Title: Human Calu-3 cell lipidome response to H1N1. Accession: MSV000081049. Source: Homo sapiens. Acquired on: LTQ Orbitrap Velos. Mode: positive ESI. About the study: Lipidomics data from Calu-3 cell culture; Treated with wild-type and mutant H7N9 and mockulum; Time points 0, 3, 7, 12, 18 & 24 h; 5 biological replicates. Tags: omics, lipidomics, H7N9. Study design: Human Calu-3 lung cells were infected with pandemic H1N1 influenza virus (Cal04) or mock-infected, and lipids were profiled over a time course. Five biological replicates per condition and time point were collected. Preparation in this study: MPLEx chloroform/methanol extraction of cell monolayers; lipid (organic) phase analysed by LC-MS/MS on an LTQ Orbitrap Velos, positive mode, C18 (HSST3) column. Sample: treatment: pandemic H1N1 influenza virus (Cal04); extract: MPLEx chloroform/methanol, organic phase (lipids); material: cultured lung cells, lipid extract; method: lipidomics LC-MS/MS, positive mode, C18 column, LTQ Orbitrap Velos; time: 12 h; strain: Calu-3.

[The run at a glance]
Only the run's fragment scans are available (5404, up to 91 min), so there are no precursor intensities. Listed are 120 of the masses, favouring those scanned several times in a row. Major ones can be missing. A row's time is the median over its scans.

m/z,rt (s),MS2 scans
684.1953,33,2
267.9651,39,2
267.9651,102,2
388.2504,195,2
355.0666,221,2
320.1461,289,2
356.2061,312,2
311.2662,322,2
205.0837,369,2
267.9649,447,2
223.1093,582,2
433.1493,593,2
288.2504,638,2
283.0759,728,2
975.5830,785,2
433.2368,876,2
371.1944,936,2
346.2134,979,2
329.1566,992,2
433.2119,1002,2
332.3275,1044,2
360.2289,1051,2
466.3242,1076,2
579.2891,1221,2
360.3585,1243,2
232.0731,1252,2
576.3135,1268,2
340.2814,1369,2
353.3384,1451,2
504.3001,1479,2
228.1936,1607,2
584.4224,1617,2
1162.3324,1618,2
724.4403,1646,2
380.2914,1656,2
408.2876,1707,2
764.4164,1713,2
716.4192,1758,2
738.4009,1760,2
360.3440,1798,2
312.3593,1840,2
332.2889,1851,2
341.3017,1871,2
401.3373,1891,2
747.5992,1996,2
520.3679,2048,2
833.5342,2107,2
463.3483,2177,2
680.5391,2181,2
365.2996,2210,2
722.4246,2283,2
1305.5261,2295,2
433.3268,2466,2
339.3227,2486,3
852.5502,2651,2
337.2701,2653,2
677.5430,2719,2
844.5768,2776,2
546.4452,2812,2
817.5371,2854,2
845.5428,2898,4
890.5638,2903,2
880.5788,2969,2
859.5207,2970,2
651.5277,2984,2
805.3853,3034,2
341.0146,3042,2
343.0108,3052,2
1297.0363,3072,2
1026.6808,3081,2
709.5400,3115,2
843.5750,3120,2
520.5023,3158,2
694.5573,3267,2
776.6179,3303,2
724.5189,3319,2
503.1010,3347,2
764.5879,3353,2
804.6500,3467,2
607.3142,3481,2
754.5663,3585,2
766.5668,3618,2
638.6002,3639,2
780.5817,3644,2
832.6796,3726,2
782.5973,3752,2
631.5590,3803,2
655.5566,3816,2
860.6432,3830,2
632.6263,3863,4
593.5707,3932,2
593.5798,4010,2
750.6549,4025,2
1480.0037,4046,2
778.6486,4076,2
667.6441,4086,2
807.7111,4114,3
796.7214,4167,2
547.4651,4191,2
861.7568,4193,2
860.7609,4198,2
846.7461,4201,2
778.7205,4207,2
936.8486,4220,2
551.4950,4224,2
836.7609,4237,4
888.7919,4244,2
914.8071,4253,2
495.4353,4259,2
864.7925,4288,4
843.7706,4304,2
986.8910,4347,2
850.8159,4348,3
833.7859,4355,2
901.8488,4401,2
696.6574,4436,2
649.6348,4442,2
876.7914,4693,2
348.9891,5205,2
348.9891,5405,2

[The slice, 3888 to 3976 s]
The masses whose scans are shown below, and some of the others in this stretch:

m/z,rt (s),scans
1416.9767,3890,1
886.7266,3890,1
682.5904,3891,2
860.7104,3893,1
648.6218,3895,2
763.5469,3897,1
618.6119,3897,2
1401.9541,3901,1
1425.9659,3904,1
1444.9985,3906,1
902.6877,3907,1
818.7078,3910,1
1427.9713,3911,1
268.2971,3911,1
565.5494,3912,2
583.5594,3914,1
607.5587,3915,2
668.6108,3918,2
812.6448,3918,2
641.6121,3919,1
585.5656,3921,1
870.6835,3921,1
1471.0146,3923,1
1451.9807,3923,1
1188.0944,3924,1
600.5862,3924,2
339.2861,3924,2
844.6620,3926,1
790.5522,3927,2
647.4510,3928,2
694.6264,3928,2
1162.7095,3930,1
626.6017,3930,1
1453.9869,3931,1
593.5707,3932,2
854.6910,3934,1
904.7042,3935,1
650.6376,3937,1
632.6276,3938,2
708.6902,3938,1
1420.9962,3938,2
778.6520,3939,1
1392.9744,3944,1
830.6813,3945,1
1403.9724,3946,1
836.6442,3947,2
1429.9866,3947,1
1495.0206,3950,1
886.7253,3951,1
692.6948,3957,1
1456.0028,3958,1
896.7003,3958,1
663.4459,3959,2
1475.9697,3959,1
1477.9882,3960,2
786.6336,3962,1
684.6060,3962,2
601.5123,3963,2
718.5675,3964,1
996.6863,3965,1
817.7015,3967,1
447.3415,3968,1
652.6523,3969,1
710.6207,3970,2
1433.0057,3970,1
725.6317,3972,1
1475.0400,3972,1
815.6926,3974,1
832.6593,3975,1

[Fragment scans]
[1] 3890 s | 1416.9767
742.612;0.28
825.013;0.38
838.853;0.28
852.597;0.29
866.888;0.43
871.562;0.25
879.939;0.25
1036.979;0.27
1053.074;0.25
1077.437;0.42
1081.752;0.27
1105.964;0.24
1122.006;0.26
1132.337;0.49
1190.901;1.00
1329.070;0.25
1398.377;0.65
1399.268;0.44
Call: Best ion formula, uncertain: C77H144NO17P2+. Some main peaks are unassigned, so the spectrum may be mixed.

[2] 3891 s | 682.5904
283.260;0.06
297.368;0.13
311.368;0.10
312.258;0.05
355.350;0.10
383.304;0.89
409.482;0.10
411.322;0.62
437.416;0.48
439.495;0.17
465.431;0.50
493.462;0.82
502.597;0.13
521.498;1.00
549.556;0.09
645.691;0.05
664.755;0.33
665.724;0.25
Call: Best ion formula, uncertain: C41H80NO6+. A better scan would help confirm this.

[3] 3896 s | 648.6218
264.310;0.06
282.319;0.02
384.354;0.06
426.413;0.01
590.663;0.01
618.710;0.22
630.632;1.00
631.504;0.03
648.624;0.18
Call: The ion is C42H82NO3+. A better scan would help confirm this. Some main peaks are unassigned, so the spectrum may be mixed.

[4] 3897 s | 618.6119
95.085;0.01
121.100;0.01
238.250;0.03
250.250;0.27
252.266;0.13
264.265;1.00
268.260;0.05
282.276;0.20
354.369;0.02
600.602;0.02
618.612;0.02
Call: The fragments point to ceramide: Cer 18:1;O2/23:0, C41H81NO3, [M+H-H2O]+.
Peaks:
618.612 = C41H80NO2+ precursor
282.276 = C18H36NO+
268.260 = C17H34NO+
264.265 = C18H34N+
252.266 = C17H34N+
250.250 = C17H32N+

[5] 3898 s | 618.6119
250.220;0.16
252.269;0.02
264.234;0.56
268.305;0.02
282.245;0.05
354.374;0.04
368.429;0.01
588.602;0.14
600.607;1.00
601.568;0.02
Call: Likely inorganic or metal-containing ion. Confidence 0.80.

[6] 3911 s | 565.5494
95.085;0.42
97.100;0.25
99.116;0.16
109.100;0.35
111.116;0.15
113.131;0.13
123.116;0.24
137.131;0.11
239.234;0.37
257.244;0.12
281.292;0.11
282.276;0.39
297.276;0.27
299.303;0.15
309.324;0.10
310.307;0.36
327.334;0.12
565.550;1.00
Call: By mass alone: 137.131 C10H17+, 123.116 C9H15+, 113.131 C8H17+, 111.116 C8H15+, 109.100 C8H13+, 99.116 C7H15+, 97.100 C7H13+, 95.085 C7H11+.

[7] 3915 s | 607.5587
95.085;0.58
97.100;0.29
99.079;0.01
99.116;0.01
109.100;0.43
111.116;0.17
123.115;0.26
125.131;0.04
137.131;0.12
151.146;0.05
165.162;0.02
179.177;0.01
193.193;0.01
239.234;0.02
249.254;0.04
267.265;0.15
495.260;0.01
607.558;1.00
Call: The ion is C39H75O4+. Confidence 1.00. Likely class: Glycerolipids.
Peaks:
607.558 = C39H75O4+ precursor
267.265 = C18H35O+
249.254 = C18H33+
165.162 = C12H21+
151.146 = C11H19+
137.131 = C10H17+
125.131 = C9H17+
123.115 = C9H15+
111.116 = C8H15+
109.100 = C8H13+
97.100 = C7H13+
95.085 = C7H11+

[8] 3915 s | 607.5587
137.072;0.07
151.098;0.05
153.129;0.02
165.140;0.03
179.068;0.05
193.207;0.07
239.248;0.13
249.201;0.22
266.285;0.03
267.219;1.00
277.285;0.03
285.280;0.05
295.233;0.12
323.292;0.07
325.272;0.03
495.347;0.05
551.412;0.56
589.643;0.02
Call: The ion is C39H75O4+. A better scan would help confirm this.

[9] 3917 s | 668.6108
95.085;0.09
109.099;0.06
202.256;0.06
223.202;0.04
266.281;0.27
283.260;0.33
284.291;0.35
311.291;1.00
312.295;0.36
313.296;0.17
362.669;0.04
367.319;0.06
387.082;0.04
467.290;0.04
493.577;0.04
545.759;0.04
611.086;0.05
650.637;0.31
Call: Best ion formula, uncertain: C41H82NO5+. Confidence 0.74.
Peaks:
311.291 = C20H39O2+
284.291 = C18H38NO+
283.260 = C18H35O2+
266.281 = C18H36N+
109.099 = C8H13+
95.085 = C7H11+

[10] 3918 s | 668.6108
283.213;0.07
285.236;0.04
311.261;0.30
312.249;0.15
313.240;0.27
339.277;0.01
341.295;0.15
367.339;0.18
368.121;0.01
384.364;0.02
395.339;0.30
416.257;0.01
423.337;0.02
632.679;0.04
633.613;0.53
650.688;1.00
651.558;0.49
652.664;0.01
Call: Best ion formula, uncertain: C41H82NO5+. A better scan would help confirm this. Some main peaks are unassigned, so the spectrum may be mixed.

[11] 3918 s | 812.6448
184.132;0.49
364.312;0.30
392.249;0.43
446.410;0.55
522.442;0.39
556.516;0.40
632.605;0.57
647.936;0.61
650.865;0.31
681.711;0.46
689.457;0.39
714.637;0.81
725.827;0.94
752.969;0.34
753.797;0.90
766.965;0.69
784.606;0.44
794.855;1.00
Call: Best ion formula, uncertain: C47H91NO7P+. A better scan would help confirm this.

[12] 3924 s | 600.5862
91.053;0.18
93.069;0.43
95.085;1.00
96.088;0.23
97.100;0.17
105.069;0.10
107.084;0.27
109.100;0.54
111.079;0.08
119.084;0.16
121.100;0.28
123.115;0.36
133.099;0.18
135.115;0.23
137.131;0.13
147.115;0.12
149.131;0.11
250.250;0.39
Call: Formula candidates: C37H78NO4+, score 0.78. The first would be C37H74O4 as [M+NH4]+. If C37H78NO4+: assigned product ions: 250.250 C17H32N+, 149.131 C11H17+, 147.115 C11H15+, 137.131 C10H17+, 135.115 C10H15+, 133.099 C10H13+, 123.115 C9H15+, 121.100 C9H13+, 119.084 C9H11+, 111.079 C7H11O+, 109.100 C8H13+, 107.084 C8H11+, 105.069 C8H9+, 97.100 C7H13+, 95.085 C7H11+, 93.069 C7H9+, 91.053 C7H7+.

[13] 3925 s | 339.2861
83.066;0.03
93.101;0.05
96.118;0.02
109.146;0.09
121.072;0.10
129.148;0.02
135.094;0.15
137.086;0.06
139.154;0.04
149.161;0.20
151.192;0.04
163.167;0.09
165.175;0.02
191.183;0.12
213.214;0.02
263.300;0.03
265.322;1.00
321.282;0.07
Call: The ion is C21H39O3+. A better scan would help confirm this. Some main peaks are unassigned, so the spectrum may be mixed.

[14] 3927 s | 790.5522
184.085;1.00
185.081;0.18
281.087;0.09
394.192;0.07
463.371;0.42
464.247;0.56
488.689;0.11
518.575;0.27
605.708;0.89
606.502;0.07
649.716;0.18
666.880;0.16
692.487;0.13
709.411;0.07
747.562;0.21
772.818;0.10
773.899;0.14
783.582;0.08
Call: Best ion formula, uncertain: C42H81NO10P+.

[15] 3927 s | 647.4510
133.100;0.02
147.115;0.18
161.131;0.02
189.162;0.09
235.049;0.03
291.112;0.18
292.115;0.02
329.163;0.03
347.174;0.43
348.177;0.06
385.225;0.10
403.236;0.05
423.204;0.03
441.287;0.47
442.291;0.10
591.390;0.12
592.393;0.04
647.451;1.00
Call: [M+H]+ of C42H63O3P; a weak lead is Irgafos 168, CC(C)(C)c1ccc(OP(Oc2ccc(C(C)(C)C)cc2C(C)(C)C)Oc2ccc(C(C)(C)C)cc2C(C)(C)C)c(C(C)(C)C)c1 or something close to it. Confidence 0.61. Likely class: Benzene and substituted derivatives.
Peaks:
647.451 = C42H64O3P+ precursor
591.390 = C38H56O3P+ (C4H8 lost)
423.204 = C26H32O3P+
403.236 = C24H36O3P+
347.174 = C20H28O3P+
291.112 = C16H20O3P+
235.049 = C12H12O3P+
189.162 = C14H21+
161.131 = C12H17+
147.115 = C11H15+
133.100 = C10H13+
Structure candidates for C42H63O3P [M+H]+, most likely first:
30% Irgafos 168, CC(C)(C)c1ccc(OP(Oc2ccc(C(C)(C)C)cc2C(C)(C)C)Oc2ccc(C(C)(C)C)cc2C(C)(C)C)c(C(C)(C)C)c1
4% tris(3,5-ditert-butylphenyl) phosphite, CC(C)(C)c1cc(OP(Oc2cc(C(C)(C)C)cc(C(C)(C)C)c2)Oc2cc(C(C)(C)C)cc(C(C)(C)C)c2)cc(C(C)(C)C)c1
66% other

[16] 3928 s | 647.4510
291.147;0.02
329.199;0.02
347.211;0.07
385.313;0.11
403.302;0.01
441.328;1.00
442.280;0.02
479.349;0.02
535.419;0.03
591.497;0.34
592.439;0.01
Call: The ion is C42H64O3P+. A better scan would help confirm this.

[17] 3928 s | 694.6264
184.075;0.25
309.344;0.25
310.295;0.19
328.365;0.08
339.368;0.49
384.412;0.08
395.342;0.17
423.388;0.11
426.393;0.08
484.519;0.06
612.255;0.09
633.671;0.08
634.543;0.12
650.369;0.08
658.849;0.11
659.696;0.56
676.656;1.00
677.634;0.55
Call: Best ion formula, uncertain: C43H84NO5+. A better scan would help confirm this.

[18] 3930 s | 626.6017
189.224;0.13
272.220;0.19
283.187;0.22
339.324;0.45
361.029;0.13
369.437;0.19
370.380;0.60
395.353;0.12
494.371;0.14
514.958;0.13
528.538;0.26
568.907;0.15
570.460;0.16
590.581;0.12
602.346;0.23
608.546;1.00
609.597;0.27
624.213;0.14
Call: Best ion formula, uncertain: C39H80NO4+.

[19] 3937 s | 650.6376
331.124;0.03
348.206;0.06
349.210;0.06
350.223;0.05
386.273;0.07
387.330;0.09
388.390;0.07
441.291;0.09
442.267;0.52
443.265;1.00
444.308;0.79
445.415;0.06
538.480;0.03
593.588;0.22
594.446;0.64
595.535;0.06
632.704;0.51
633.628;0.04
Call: Best ion formula, uncertain: C42H84NO3+. This ion alone may not settle the call.

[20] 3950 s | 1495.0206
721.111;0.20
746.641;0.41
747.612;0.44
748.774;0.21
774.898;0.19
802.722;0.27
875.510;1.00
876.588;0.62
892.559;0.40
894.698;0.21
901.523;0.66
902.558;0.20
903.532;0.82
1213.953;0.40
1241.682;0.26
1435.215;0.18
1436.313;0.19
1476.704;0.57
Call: Best ion formula, uncertain: C81H151NNaO17P2+. This ion alone may not settle the call. Some main peaks are unassigned, so the spectrum may be mixed.

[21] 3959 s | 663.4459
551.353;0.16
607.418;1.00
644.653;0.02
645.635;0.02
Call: The ion is C42H64O4P+. A better scan would help confirm this. Some main peaks are unassigned, so the spectrum may be mixed.

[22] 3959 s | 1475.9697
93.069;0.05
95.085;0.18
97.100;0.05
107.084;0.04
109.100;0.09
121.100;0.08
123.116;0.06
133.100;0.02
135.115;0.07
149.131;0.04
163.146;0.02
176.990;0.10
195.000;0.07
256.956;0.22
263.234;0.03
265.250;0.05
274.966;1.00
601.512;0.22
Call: By mass alone: 135.115 C10H15+, 123.116 C9H15+, 121.100 C9H13+, 109.100 C8H13+, 95.085 C7H11+, 93.069 C7H9+.

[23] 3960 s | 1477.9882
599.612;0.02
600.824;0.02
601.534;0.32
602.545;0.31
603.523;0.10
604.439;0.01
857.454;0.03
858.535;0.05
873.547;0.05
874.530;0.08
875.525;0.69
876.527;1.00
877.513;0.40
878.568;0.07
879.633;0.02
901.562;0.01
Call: Best ion formula, uncertain: C81H146NaO17P2+. The selected precursor is its M+2 isotope peak.

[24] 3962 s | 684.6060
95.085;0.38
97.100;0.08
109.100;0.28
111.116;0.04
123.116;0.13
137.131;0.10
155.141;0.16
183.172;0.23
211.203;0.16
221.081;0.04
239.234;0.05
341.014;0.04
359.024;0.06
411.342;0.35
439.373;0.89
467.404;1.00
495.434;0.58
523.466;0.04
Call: triacylglycerol; TG 38:0; C41H78O6; [M+NH4]+.
Peaks:
523.466 = C33H63O4+ (C8H19NO2 lost)
495.434 = C31H59O4+ (C10H23NO2 lost)
467.404 = C29H55O4+
439.373 = C27H51O4+
411.342 = C25H47O4+
239.234 = C16H31O+
211.203 = C14H27O+
183.172 = C12H23O+
155.141 = C10H19O+
137.131 = C10H17+
123.116 = C9H15+
109.100 = C8H13+
97.100 = C7H13+
95.085 = C7H11+

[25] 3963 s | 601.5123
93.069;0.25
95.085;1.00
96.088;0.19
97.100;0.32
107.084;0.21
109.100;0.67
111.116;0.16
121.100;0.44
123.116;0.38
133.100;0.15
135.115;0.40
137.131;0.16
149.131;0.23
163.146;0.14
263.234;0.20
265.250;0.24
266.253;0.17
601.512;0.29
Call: C39H69O4+; most likely C39H70O5 as [M+H-H2O]+. No structure assigned. Confidence 0.81.
Peaks:
601.512 = C39H69O4+ precursor
265.250 = C18H33O+
263.234 = C18H31O+
163.146 = C12H19+
149.131 = C11H17+
137.131 = C10H17+
135.115 = C10H15+
133.100 = C10H13+
123.116 = C9H15+
121.100 = C9H13+
111.116 = C8H15+
109.100 = C8H13+
107.084 = C8H11+
97.100 = C7H13+
95.085 = C7H11+
93.069 = C7H9+

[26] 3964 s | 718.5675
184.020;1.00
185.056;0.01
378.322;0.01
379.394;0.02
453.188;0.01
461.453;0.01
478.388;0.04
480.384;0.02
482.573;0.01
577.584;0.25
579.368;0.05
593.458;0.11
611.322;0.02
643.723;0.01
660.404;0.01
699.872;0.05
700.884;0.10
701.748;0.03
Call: Best ion formula, uncertain: C40H81NO7P+. A better scan would help confirm this. Some main peaks are unassigned, so the spectrum may be mixed.

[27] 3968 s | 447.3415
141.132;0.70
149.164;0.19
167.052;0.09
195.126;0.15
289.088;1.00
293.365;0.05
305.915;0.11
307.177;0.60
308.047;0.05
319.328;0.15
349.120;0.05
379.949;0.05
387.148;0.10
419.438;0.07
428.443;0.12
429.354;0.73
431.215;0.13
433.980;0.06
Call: Best ion formula, uncertain: C28H47O4+. A better scan would help confirm this. Some main peaks are unassigned, so the spectrum may be mixed.

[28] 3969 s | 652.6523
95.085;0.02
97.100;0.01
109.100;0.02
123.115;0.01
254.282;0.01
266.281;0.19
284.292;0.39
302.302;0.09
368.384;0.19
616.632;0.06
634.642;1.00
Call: Tentatively the lipid Cer 42:0;O2 (C42H85NO3, [M+H]+). Confidence 0.51.
Peaks:
634.642 = C42H84NO2+ (H2O lost)
616.632 = C42H82NO+ (2 H2O lost)
368.384 = C24H50NO+
302.302 = C18H40NO2+
284.292 = C18H38NO+
266.281 = C18H36N+

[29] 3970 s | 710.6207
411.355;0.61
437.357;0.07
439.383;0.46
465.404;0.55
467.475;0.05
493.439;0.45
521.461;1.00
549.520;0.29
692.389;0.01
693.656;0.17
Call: The ion is C43H84NO6+. A better scan would help confirm this.

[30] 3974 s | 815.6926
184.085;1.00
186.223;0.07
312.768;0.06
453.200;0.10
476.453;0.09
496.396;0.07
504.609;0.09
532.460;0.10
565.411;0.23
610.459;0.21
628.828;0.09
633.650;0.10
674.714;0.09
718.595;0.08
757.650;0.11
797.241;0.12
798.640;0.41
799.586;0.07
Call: Tentatively the lipid SM 42:1;O2 (C47H95N2O6P, [M+H]+). Confidence 0.58.
Peaks:
757.650 = C44H90N2O5P+ (C3H6O lost)

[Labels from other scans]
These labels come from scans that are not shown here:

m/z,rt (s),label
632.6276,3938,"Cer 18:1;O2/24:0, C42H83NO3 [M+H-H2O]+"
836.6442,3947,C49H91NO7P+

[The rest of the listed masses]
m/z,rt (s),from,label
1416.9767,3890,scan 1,tentatively C77H144NO17P2+ (the spectrum may be mixed)
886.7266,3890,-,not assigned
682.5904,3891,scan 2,tentatively C41H80NO6+
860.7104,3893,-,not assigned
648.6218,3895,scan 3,probably C42H82NO3+ (the spectrum may be mixed)
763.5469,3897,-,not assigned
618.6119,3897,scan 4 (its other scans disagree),"Cer 18:1;O2/23:0, C41H81NO3 [M+H-H2O]+"
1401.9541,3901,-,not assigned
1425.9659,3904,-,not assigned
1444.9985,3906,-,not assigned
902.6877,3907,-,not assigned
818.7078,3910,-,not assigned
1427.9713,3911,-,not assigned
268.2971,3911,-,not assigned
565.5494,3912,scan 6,not assigned
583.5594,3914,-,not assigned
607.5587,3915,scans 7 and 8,C39H75O4+
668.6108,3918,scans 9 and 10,tentatively C41H82NO5+
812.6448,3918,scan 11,tentatively C47H91NO7P+
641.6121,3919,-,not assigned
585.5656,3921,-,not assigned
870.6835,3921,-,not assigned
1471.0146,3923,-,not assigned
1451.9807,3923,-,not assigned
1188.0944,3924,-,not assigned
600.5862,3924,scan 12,not assigned
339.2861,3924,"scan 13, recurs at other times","probably C21H39O3+ (the spectrum may be mixed) (perhaps background, or a peak's tail)"
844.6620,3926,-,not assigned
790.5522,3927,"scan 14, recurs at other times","tentatively C42H81NO10P+ (perhaps background, or a peak's tail)"
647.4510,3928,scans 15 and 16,"tentatively Irgafos 168 or an isomer, C42H63O3P [M+H]+, usually a lab contaminant"
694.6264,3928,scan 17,tentatively C43H84NO5+
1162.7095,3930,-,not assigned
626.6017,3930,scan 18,tentatively C39H80NO4+
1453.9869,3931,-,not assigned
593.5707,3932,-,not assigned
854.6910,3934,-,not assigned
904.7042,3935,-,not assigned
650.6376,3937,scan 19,tentatively C42H84NO3+
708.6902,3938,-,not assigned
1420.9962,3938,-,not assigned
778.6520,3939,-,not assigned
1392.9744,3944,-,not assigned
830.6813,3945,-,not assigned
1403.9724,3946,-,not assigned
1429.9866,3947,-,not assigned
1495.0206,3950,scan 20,tentatively C81H151NNaO17P2+ (the spectrum may be mixed)
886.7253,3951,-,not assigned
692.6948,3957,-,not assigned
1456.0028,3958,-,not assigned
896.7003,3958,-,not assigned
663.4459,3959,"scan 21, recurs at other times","probably C42H64O4P+ (the spectrum may be mixed) (perhaps background, or a peak's tail)"
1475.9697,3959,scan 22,not assigned
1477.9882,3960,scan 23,perhaps an isotope peak of C81H146NaO17P2+
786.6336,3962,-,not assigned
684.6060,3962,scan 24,"TG 38:0, C41H78O6 [M+NH4]+"
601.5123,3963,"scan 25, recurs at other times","probably C39H70O5 [M+H-H2O]+ (perhaps background, or a peak's tail)"
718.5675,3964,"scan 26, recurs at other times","tentatively C40H81NO7P+ (the spectrum may be mixed) (perhaps background, or a peak's tail)"
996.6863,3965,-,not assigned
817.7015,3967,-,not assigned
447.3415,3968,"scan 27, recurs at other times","tentatively C28H47O4+ (the spectrum may be mixed) (perhaps background, or a peak's tail)"
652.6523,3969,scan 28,"tentatively Cer 42:0;O2, C42H85NO3 [M+H]+"
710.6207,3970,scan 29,probably C43H84NO6+
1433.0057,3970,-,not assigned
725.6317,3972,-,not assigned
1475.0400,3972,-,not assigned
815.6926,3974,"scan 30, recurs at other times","tentatively SM 42:1;O2, C47H95N2O6P [M+H]+ (perhaps background, or a peak's tail)"
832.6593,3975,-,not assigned